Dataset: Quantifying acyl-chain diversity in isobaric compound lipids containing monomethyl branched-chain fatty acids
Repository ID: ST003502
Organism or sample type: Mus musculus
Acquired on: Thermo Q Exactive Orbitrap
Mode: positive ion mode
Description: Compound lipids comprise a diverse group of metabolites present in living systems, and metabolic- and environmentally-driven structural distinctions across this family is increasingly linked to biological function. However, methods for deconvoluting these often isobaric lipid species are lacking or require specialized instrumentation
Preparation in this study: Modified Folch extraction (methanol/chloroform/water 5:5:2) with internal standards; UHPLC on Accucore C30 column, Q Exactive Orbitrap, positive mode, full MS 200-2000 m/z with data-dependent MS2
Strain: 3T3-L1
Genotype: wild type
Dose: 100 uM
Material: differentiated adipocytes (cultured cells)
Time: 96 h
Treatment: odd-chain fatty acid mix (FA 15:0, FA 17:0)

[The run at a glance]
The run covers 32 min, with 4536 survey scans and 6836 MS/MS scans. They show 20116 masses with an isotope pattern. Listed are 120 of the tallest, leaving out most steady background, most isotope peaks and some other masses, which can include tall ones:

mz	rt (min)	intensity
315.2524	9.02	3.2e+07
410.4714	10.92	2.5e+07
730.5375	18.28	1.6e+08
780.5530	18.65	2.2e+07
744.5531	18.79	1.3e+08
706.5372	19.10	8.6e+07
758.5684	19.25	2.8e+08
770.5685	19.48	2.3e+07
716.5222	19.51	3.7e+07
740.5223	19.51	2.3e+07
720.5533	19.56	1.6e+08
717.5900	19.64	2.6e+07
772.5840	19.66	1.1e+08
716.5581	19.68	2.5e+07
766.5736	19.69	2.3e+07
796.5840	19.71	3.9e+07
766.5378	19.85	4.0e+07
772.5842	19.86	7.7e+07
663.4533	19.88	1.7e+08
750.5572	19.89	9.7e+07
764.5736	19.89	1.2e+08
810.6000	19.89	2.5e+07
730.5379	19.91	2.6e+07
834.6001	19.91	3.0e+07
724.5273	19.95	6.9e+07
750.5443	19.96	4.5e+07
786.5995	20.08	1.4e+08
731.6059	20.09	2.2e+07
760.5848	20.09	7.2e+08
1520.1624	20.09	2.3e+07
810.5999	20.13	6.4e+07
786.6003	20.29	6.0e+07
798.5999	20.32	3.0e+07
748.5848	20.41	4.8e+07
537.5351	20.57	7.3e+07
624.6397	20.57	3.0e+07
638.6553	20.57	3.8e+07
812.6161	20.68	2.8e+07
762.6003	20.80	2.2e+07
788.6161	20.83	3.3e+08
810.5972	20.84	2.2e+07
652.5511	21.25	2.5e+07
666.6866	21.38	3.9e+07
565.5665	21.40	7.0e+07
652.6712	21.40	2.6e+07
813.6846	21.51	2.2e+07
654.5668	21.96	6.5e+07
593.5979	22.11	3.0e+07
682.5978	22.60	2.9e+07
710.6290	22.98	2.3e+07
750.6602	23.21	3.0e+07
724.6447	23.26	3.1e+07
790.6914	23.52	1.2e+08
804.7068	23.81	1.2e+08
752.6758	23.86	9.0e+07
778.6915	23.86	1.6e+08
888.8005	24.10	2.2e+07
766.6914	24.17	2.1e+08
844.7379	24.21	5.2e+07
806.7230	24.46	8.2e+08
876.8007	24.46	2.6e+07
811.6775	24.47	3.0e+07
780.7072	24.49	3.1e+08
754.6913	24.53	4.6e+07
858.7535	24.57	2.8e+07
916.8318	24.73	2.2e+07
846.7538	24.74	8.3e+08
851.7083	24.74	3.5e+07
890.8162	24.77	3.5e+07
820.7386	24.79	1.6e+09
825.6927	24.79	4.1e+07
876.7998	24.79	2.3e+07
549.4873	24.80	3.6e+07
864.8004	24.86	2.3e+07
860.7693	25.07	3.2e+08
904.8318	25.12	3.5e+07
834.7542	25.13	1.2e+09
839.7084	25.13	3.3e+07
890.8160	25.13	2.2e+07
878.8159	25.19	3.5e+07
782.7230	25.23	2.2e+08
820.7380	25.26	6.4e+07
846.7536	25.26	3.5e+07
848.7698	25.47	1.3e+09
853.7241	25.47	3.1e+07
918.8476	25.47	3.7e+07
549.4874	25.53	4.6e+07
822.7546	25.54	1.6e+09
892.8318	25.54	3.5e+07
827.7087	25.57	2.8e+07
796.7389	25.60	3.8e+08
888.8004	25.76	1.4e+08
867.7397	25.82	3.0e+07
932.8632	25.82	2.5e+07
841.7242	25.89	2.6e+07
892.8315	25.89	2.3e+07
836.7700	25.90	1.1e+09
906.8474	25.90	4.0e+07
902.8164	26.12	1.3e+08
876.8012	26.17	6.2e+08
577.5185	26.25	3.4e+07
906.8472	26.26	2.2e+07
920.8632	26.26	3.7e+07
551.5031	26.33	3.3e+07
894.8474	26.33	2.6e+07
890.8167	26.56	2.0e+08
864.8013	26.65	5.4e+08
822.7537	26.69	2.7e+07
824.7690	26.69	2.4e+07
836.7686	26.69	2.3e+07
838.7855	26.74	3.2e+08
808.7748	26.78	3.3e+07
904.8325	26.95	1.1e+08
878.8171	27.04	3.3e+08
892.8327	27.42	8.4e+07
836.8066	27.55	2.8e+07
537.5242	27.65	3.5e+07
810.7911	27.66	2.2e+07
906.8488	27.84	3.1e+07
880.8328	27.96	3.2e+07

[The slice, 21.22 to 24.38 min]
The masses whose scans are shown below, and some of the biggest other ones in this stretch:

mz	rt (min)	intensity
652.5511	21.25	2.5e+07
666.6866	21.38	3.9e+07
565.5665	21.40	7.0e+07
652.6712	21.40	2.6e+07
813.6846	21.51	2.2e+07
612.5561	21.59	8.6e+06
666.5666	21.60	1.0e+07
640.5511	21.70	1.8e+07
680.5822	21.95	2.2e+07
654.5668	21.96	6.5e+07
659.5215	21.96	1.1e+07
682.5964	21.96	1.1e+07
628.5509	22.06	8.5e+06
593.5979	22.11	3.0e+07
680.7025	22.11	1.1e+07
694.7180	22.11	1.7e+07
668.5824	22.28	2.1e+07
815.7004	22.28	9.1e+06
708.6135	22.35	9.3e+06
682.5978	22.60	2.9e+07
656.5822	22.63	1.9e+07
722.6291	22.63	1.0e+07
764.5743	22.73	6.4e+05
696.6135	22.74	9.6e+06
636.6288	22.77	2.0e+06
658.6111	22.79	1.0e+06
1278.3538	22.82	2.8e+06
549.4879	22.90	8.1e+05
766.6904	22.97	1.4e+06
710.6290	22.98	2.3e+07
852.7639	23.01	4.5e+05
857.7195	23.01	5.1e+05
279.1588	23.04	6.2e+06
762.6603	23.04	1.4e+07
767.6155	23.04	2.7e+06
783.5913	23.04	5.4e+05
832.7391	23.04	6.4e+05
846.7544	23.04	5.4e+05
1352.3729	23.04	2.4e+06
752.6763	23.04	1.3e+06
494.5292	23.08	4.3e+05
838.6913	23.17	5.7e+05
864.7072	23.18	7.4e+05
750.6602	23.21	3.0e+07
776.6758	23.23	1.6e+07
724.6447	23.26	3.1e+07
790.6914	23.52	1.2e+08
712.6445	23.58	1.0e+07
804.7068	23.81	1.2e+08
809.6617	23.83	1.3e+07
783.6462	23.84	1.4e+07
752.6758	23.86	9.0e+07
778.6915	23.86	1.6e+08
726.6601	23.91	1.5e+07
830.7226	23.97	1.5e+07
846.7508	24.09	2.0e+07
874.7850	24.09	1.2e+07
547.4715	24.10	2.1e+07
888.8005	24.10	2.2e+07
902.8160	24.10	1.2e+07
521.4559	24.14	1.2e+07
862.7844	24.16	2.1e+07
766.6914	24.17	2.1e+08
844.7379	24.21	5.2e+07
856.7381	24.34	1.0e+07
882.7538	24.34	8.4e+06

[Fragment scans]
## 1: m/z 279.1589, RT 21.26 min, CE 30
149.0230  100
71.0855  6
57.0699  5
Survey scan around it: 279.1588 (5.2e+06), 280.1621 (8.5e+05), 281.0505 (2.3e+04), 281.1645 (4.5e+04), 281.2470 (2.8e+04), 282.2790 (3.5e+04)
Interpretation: Tentatively MEHP, CCCCC(CC)COC(=O)c1ccccc1C(=O)O (C16H22O4, [M+H]+).
Peaks: m/z 57.0699 C4H9+ | m/z 71.0855 C5H11+ | m/z 149.0230 C8H5O3+ (C8H18O lost)
Candidates for C16H22O4 [M+H]+, with the chance of each: MEHP, CCCCC(CC)COC(=O)c1ccccc1C(=O)O 66% | Octyl hydrogen phthalate, CCCCCCCCOC(=O)c1ccccc1C(=O)O 4% | other 30%

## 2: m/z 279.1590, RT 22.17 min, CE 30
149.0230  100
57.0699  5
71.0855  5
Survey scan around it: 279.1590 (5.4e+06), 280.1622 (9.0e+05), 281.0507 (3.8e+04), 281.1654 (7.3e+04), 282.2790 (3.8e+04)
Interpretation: Tentatively MEHP, CCCCC(CC)COC(=O)c1ccccc1C(=O)O (C16H22O4, [M+H]+).
Peaks: m/z 57.0699 C4H9+ | m/z 71.0855 C5H11+ | m/z 149.0230 C8H5O3+ (C8H18O lost)
Candidates for C16H22O4 [M+H]+, with the chance of each: MEHP, CCCCC(CC)COC(=O)c1ccccc1C(=O)O 66% | Octyl hydrogen phthalate, CCCCCCCCOC(=O)c1ccccc1C(=O)O 4% | other 30%

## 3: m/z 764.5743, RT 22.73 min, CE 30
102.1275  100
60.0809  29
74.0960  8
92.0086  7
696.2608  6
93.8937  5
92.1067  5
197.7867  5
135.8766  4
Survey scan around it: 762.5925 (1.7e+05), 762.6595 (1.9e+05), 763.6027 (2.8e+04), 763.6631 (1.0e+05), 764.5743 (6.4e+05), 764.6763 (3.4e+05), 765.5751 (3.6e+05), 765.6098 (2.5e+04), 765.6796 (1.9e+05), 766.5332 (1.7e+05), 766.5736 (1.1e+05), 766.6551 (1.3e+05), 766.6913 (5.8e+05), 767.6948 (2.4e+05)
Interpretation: Small ions: 102.1275 C6H16N+, 74.0960 C4H12N+, 60.0809 C3H10N+.

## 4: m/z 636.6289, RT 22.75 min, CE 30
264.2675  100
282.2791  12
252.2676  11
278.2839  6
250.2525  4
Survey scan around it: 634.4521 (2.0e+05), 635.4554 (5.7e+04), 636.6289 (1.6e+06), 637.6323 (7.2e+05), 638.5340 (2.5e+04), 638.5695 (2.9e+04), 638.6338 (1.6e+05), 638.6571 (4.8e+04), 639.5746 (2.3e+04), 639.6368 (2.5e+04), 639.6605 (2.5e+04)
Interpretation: [M+H]+ of Cer 18:1;O2/23:0, C41H81NO3 (rule-based lipid annotation). Double-bond positions are not determined.
Peaks: m/z 250.2525 C17H32N+ | m/z 252.2676 C17H34N+ | m/z 264.2675 C18H34N+ | m/z 278.2839 C19H36N+ | m/z 282.2791 C18H36NO+

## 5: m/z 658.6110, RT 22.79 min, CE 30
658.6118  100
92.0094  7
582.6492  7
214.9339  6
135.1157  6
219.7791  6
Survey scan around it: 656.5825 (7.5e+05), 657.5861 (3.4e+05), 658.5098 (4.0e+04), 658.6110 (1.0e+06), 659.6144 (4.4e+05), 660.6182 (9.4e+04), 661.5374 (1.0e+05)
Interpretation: Appears at about the same time as scan 4, and together they fit one molecule, C41H81NO3, as [M+H]+ there and [M+Na]+ here. So this ion is probably C41H81NNaO3+.

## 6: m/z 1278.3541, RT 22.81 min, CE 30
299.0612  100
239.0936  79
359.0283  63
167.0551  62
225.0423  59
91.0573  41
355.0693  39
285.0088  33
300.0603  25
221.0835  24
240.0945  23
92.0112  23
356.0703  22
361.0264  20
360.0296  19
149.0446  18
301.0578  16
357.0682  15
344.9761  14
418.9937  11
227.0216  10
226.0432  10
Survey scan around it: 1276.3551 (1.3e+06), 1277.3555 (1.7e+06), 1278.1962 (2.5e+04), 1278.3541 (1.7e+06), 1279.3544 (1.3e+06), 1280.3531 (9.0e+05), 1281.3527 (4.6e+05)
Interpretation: Reads as siloxane background ion.

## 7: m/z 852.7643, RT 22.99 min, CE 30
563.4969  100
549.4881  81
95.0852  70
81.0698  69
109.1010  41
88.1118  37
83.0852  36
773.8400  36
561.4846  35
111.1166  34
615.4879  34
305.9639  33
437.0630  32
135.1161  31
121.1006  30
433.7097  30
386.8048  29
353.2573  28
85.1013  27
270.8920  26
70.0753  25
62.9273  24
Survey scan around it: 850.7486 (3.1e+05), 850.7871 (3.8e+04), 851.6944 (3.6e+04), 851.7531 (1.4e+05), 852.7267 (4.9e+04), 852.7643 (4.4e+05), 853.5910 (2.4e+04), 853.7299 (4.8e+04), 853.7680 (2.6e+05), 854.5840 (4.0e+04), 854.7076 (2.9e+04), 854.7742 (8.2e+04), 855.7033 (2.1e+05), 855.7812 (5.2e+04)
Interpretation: Ion formula probably C52H102NO7+. This scan alone may not settle the call.
Peaks: m/z 81.0698 C6H9+ | m/z 83.0852 C6H11+ | m/z 85.1013 C6H13+ | m/z 95.0852 C7H11+ | m/z 109.1010 C8H13+ | m/z 111.1166 C8H15+ | m/z 121.1006 C9H13+ | m/z 135.1161 C10H15+ | m/z 549.4881 C35H65O4+

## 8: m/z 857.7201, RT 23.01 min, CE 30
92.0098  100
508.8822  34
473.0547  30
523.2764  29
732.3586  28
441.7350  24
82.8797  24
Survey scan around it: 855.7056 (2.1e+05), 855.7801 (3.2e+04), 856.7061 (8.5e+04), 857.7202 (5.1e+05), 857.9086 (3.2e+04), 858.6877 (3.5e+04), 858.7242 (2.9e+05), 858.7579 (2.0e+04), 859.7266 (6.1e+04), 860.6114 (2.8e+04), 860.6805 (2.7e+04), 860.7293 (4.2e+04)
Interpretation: Ion formula probably C52H98NaO7+. This ion alone may not settle the call. Some main peaks are unassigned, so the spectrum may be mixed.

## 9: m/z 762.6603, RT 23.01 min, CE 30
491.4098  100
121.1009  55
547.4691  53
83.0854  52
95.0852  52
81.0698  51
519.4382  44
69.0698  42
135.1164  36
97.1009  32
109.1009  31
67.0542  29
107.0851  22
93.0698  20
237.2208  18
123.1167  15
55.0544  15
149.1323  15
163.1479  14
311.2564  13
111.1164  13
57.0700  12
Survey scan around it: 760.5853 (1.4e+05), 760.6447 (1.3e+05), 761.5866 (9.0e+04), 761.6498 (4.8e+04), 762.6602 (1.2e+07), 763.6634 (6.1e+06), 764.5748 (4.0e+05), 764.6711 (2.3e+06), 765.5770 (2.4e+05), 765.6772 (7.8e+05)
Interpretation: Lipid: TG 44:3 (C47H84O6, [M+NH4]+).
Peaks: m/z 55.0544 C4H7+ | m/z 57.0700 C4H9+ | m/z 67.0542 C5H7+ | m/z 69.0698 C5H9+ | m/z 81.0698 C6H9+ | m/z 83.0854 C6H11+ | m/z 93.0698 C7H9+ | m/z 95.0852 C7H11+ | m/z 97.1009 C7H13+ | m/z 107.0851 C8H11+ | m/z 109.1009 C8H13+ | m/z 111.1164 C8H15+ | m/z 121.1009 C9H13+ | m/z 123.1167 C9H15+ | m/z 135.1164 C10H15+ | m/z 149.1323 C11H17+ | m/z 163.1479 C12H19+ | m/z 237.2208 C16H29O+ | m/z 311.2564 C19H35O3+ | m/z 491.4098 C31H55O4+ | m/z 519.4382 C33H59O4+ | m/z 547.4691 C35H63O4+

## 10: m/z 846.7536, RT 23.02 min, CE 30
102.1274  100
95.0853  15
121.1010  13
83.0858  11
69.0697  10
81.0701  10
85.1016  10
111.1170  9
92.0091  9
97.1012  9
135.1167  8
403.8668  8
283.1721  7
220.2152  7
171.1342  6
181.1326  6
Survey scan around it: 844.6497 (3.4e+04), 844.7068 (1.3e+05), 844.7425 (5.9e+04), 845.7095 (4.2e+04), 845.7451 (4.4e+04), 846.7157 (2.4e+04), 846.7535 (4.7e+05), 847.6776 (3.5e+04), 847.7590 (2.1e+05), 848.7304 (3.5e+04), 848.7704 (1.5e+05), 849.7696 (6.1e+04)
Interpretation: Ion formula probably C53H100NO6+.
Peaks: m/z 69.0697 C5H9+ | m/z 81.0701 C6H9+ | m/z 83.0858 C6H11+ | m/z 85.1016 C6H13+ | m/z 95.0853 C7H11+ | m/z 97.1012 C7H13+ | m/z 111.1170 C8H15+ | m/z 121.1010 C9H13+ | m/z 135.1167 C10H15+

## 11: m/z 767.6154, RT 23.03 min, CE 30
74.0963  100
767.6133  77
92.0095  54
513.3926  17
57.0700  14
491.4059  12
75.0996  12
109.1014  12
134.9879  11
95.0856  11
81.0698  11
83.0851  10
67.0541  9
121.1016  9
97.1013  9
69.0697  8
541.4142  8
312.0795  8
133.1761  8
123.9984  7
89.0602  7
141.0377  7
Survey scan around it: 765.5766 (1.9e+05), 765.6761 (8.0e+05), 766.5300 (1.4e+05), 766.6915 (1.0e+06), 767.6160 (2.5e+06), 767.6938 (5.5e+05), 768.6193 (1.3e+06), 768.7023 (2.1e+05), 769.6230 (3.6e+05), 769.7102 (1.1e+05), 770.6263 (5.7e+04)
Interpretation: Appears at about the same time as scan 9, and the two masses fit one molecule, C47H84O6, as [M+NH4]+ there and [M+Na]+ here. The ion is then C47H84NaO6+.
Peaks: m/z 57.0700 C4H9+ | m/z 67.0541 C5H7+ | m/z 69.0697 C5H9+ | m/z 81.0698 C6H9+ | m/z 83.0851 C6H11+ | m/z 95.0856 C7H11+ | m/z 97.1013 C7H13+ | m/z 109.1014 C8H13+ | m/z 121.1016 C9H13+ | m/z 491.4059 C29H56NaO4+ | m/z 513.3926 C33H53O4+ | m/z 767.6133 C47H84NaO6+ (precursor)

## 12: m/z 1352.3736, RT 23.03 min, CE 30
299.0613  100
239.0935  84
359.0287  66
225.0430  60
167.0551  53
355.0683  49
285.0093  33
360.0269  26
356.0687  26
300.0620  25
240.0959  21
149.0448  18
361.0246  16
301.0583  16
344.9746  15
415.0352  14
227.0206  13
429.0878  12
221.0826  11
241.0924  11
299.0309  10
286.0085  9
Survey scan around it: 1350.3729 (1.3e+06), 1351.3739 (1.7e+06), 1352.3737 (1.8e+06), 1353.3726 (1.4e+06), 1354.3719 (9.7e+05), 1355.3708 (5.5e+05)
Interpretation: Reads as siloxane background ion.

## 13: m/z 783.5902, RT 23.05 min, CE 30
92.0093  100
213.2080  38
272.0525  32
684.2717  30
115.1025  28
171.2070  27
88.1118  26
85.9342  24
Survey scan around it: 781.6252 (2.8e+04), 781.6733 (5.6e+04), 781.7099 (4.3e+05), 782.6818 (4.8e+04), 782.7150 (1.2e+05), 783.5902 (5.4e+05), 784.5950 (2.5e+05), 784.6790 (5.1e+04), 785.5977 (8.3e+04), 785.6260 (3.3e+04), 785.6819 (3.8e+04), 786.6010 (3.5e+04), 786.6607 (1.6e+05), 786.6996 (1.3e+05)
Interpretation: Comes out with scan 9, and together they fit one molecule, C47H84O6, as [M+NH4]+ there and [M+K]+ here. The ion is then C47H84KO6+.

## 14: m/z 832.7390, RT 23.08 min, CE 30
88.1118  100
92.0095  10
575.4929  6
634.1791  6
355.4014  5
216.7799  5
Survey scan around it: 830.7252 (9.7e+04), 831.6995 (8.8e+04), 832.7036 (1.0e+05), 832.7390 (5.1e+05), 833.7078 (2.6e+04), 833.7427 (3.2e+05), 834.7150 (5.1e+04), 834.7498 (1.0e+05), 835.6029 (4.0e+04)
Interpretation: Ion formula probably C52H98NO6+.

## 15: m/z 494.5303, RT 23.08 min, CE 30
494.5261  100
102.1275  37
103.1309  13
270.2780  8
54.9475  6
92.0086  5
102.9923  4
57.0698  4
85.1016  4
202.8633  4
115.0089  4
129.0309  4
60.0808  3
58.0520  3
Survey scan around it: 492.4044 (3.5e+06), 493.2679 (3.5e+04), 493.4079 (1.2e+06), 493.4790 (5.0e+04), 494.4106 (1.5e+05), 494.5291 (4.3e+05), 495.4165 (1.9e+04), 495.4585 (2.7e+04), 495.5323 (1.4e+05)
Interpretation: Small ions: 102.1275 C6H16N+, 60.0808 C3H10N+, 57.0698 C4H9+.

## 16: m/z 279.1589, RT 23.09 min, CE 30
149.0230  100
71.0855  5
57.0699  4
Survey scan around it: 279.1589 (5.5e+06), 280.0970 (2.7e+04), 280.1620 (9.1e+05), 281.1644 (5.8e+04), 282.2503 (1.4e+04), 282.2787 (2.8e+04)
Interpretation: Tentatively MEHP, CCCCC(CC)COC(=O)c1ccccc1C(=O)O (C16H22O4, [M+H]+).
Peaks: m/z 57.0699 C4H9+ | m/z 71.0855 C5H11+ | m/z 149.0230 C8H5O3+ (C8H18O lost)
Candidates for C16H22O4 [M+H]+, with the chance of each: MEHP, CCCCC(CC)COC(=O)c1ccccc1C(=O)O 67% | Octyl hydrogen phthalate, CCCCCCCCOC(=O)c1ccccc1C(=O)O 4% | other 29%

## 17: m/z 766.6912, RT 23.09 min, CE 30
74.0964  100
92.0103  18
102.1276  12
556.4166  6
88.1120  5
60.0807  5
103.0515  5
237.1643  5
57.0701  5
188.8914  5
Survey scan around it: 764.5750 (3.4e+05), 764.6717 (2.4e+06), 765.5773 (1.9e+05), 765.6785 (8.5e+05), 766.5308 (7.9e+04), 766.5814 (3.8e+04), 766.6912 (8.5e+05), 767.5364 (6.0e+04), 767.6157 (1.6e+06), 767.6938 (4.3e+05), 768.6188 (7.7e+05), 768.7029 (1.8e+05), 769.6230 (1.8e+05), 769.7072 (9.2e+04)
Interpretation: Ion formula probably C47H92NO6+.
Peaks: m/z 57.0701 C4H9+

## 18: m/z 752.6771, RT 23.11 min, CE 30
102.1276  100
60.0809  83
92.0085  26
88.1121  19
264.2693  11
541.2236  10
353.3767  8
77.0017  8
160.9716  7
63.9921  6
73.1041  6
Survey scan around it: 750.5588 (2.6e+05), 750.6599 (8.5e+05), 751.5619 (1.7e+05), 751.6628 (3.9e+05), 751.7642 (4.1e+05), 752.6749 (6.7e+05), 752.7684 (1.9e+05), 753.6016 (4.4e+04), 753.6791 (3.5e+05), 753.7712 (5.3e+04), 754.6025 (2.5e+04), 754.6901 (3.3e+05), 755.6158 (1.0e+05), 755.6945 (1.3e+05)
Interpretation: Ion formula probably C46H90NO6+.
Peaks: m/z 353.3767 C24H49O+

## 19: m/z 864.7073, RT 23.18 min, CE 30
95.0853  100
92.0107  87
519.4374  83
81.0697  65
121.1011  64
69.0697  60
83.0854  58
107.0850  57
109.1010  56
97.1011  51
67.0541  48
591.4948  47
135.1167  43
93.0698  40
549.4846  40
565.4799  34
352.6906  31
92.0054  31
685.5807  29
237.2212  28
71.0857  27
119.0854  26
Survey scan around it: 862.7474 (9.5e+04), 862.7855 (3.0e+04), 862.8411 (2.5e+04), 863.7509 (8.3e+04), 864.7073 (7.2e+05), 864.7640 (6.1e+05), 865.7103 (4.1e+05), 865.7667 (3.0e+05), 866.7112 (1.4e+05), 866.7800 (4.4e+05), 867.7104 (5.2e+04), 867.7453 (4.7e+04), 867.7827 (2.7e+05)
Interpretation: Ion formula probably C55H94NO6+.
Peaks: m/z 67.0541 C5H7+ | m/z 69.0697 C5H9+ | m/z 71.0857 C5H11+ | m/z 81.0697 C6H9+ | m/z 83.0854 C6H11+ | m/z 93.0698 C7H9+ | m/z 95.0853 C7H11+ | m/z 97.1011 C7H13+ | m/z 107.0850 C8H11+ | m/z 109.1010 C8H13+ | m/z 119.0854 C9H11+ | m/z 121.1011 C9H13+ | m/z 135.1167 C10H15+ | m/z 237.2212 C16H29O+ | m/z 549.4846 C35H65O4+ | m/z 565.4799 C35H65O5+

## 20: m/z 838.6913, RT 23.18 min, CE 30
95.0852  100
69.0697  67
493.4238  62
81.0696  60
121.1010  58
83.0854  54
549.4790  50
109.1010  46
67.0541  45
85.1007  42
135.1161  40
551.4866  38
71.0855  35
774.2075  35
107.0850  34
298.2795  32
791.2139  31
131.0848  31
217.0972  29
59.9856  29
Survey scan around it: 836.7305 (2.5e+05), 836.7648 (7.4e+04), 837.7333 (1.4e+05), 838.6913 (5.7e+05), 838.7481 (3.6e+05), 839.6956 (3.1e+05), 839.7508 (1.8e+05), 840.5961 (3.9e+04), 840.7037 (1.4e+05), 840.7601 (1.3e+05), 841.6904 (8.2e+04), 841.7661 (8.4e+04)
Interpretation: Ion formula probably C53H92NO6+.
Peaks: m/z 67.0541 C5H7+ | m/z 69.0697 C5H9+ | m/z 71.0855 C5H11+ | m/z 81.0696 C6H9+ | m/z 83.0854 C6H11+ | m/z 85.1007 C6H13+ | m/z 95.0852 C7H11+ | m/z 107.0850 C8H11+ | m/z 109.1010 C8H13+ | m/z 121.1010 C9H13+ | m/z 131.0848 C10H11+ | m/z 135.1161 C10H15+ | m/z 493.4238 C31H57O4+

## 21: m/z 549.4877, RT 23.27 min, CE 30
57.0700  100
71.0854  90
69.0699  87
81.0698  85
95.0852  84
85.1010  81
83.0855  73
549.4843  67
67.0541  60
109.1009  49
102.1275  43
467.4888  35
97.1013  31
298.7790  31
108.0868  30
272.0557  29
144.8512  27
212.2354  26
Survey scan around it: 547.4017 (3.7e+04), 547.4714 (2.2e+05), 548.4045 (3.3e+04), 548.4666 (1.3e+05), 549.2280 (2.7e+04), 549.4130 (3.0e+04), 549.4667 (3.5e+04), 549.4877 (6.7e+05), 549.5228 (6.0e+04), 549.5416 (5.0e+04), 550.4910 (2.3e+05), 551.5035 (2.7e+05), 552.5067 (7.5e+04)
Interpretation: Ion formula probably C35H65O4+. Likely class: Glycerolipids.
Peaks: m/z 57.0700 C4H9+ | m/z 67.0541 C5H7+ | m/z 69.0699 C5H9+ | m/z 71.0854 C5H11+ | m/z 81.0698 C6H9+ | m/z 83.0855 C6H11+ | m/z 85.1010 C6H13+ | m/z 95.0852 C7H11+ | m/z 97.1013 C7H13+ | m/z 109.1009 C8H13+ | m/z 549.4843 C35H65O4+ (precursor)

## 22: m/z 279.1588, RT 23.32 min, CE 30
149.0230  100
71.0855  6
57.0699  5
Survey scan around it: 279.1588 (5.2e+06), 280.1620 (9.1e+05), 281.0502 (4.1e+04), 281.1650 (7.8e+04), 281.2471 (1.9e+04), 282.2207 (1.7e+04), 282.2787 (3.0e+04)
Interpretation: Tentatively MEHP, CCCCC(CC)COC(=O)c1ccccc1C(=O)O (C16H22O4, [M+H]+).
Peaks: m/z 57.0699 C4H9+ | m/z 71.0855 C5H11+ | m/z 149.0230 C8H5O3+ (C8H18O lost)
Candidates for C16H22O4 [M+H]+, with the chance of each: MEHP, CCCCC(CC)COC(=O)c1ccccc1C(=O)O 66% | Octyl hydrogen phthalate, CCCCCCCCOC(=O)c1ccccc1C(=O)O 4% | other 30%

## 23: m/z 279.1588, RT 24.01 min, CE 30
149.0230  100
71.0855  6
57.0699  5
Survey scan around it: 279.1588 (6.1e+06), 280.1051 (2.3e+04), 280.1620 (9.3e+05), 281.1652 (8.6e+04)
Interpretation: Tentatively MEHP, CCCCC(CC)COC(=O)c1ccccc1C(=O)O (C16H22O4, [M+H]+).
Peaks: m/z 57.0699 C4H9+ | m/z 71.0855 C5H11+ | m/z 149.0230 C8H5O3+ (C8H18O lost)
Candidates for C16H22O4 [M+H]+, with the chance of each: MEHP, CCCCC(CC)COC(=O)c1ccccc1C(=O)O 67% | Octyl hydrogen phthalate, CCCCCCCCOC(=O)c1ccccc1C(=O)O 4% | other 29%

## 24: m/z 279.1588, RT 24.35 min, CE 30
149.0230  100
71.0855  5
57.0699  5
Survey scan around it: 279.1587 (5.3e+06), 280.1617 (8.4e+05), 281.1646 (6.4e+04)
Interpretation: Tentatively MEHP, CCCCC(CC)COC(=O)c1ccccc1C(=O)O (C16H22O4, [M+H]+). Likely class: Benzene and substituted derivatives.
Peaks: m/z 57.0699 C4H9+ | m/z 71.0855 C5H11+ | m/z 149.0230 C8H5O3+ (C8H18O lost)
Candidates for C16H22O4 [M+H]+, with the chance of each: MEHP, CCCCC(CC)COC(=O)c1ccccc1C(=O)O 66% | Octyl hydrogen phthalate, CCCCCCCCOC(=O)c1ccccc1C(=O)O 4% | other 30%

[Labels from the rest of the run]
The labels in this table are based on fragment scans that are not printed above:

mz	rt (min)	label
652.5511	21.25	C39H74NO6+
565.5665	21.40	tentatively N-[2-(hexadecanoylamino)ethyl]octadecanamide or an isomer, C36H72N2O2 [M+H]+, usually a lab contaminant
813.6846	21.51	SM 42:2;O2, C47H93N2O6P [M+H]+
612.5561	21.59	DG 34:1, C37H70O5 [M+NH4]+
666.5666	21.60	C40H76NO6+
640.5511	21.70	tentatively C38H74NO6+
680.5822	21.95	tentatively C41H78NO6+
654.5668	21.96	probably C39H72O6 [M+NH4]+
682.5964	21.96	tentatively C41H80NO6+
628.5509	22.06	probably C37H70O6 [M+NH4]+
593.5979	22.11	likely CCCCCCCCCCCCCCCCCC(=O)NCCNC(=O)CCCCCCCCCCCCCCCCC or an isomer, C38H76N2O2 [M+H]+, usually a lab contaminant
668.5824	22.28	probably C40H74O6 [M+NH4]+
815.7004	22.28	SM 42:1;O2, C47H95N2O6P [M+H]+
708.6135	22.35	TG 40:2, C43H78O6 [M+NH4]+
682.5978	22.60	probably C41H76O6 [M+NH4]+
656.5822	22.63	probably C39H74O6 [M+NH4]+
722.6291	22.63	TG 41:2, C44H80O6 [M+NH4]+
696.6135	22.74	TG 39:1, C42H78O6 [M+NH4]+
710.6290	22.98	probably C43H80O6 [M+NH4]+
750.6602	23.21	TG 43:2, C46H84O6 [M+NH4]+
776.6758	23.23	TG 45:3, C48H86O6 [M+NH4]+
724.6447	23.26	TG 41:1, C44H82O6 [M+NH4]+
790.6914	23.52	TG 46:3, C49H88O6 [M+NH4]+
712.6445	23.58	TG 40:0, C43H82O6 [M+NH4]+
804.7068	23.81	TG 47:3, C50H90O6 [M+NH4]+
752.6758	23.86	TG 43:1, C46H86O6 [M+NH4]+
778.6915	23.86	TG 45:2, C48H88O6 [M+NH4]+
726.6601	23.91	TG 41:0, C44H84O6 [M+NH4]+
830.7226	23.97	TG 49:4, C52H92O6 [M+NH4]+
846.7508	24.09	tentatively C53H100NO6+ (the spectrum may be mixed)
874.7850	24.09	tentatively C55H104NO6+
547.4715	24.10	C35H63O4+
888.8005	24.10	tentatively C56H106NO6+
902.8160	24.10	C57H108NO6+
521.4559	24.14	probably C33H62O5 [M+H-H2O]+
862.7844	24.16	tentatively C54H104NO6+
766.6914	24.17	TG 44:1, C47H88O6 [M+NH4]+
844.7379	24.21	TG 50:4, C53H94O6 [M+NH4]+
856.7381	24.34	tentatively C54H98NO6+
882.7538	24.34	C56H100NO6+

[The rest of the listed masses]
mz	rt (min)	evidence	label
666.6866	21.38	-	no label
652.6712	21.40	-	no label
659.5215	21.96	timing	probably [M+Na]+ of the molecule that gives 654.5668 (C39H72O6)
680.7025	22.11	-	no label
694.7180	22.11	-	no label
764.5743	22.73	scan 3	no label
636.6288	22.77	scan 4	Cer 18:1;O2/23:0, C41H81NO3 [M+H]+
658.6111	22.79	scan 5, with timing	probably [M+Na]+ of the molecule that gives 636.6288 (Cer 18:1;O2/23:0)
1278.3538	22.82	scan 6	probably a siloxane background ion
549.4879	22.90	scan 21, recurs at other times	tentatively C35H65O4+ (perhaps background, or a peak's tail)
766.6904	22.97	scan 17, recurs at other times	tentatively C47H92NO6+ (perhaps background, or a peak's tail)
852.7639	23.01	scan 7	tentatively C52H102NO7+
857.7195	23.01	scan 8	tentatively C52H98NaO7+ (the spectrum may be mixed)
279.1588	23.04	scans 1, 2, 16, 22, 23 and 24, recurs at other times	tentatively MEHP, C16H22O4 [M+H]+, usually a lab contaminant (perhaps background, or a peak's tail)
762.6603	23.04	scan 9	TG 44:3, C47H84O6 [M+NH4]+
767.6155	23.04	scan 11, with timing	probably [M+Na]+ of the molecule that gives 762.6603 (TG 44:3)
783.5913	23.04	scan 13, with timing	probably [M+K]+ of the molecule that gives 762.6603 (TG 44:3)
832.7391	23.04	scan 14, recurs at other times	tentatively C52H98NO6+ (perhaps background, or a peak's tail)
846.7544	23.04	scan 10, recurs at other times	tentatively C53H100NO6+ (perhaps background, or a peak's tail)
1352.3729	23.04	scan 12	probably a siloxane background ion
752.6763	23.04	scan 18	tentatively C46H90NO6+
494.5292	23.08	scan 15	no label
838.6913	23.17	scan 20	tentatively C53H92NO6+
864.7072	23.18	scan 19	tentatively C55H94NO6+
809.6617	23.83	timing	probably [M+Na]+ of the molecule that gives 804.7068 (TG 47:3)
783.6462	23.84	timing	probably [M+Na]+ of the molecule that gives 778.6915 (TG 45:2)

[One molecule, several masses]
- At 21.96 min, 2 masses probably come from one molecule, C39H72O6: 654.5668 [M+NH4]+ and 659.5215 [M+Na]+.
- At 22.77 min, 2 masses probably come from one molecule, Cer 18:1;O2/23:0 (C41H81NO3): 636.6288 [M+H]+ and 658.6111 [M+Na]+.
- At 23.04 min, 3 masses probably come from one molecule, TG 44:3 (C47H84O6): 762.6603 [M+NH4]+, 767.6155 [M+Na]+ and 783.5913 [M+K]+.
- At 23.81 min, 2 masses probably come from one molecule, TG 47:3 (C50H90O6): 804.7068 [M+NH4]+ and 809.6617 [M+Na]+.
- At 23.86 min, 2 masses probably come from one molecule, TG 45:2 (C48H88O6): 778.6915 [M+NH4]+ and 783.6462 [M+Na]+.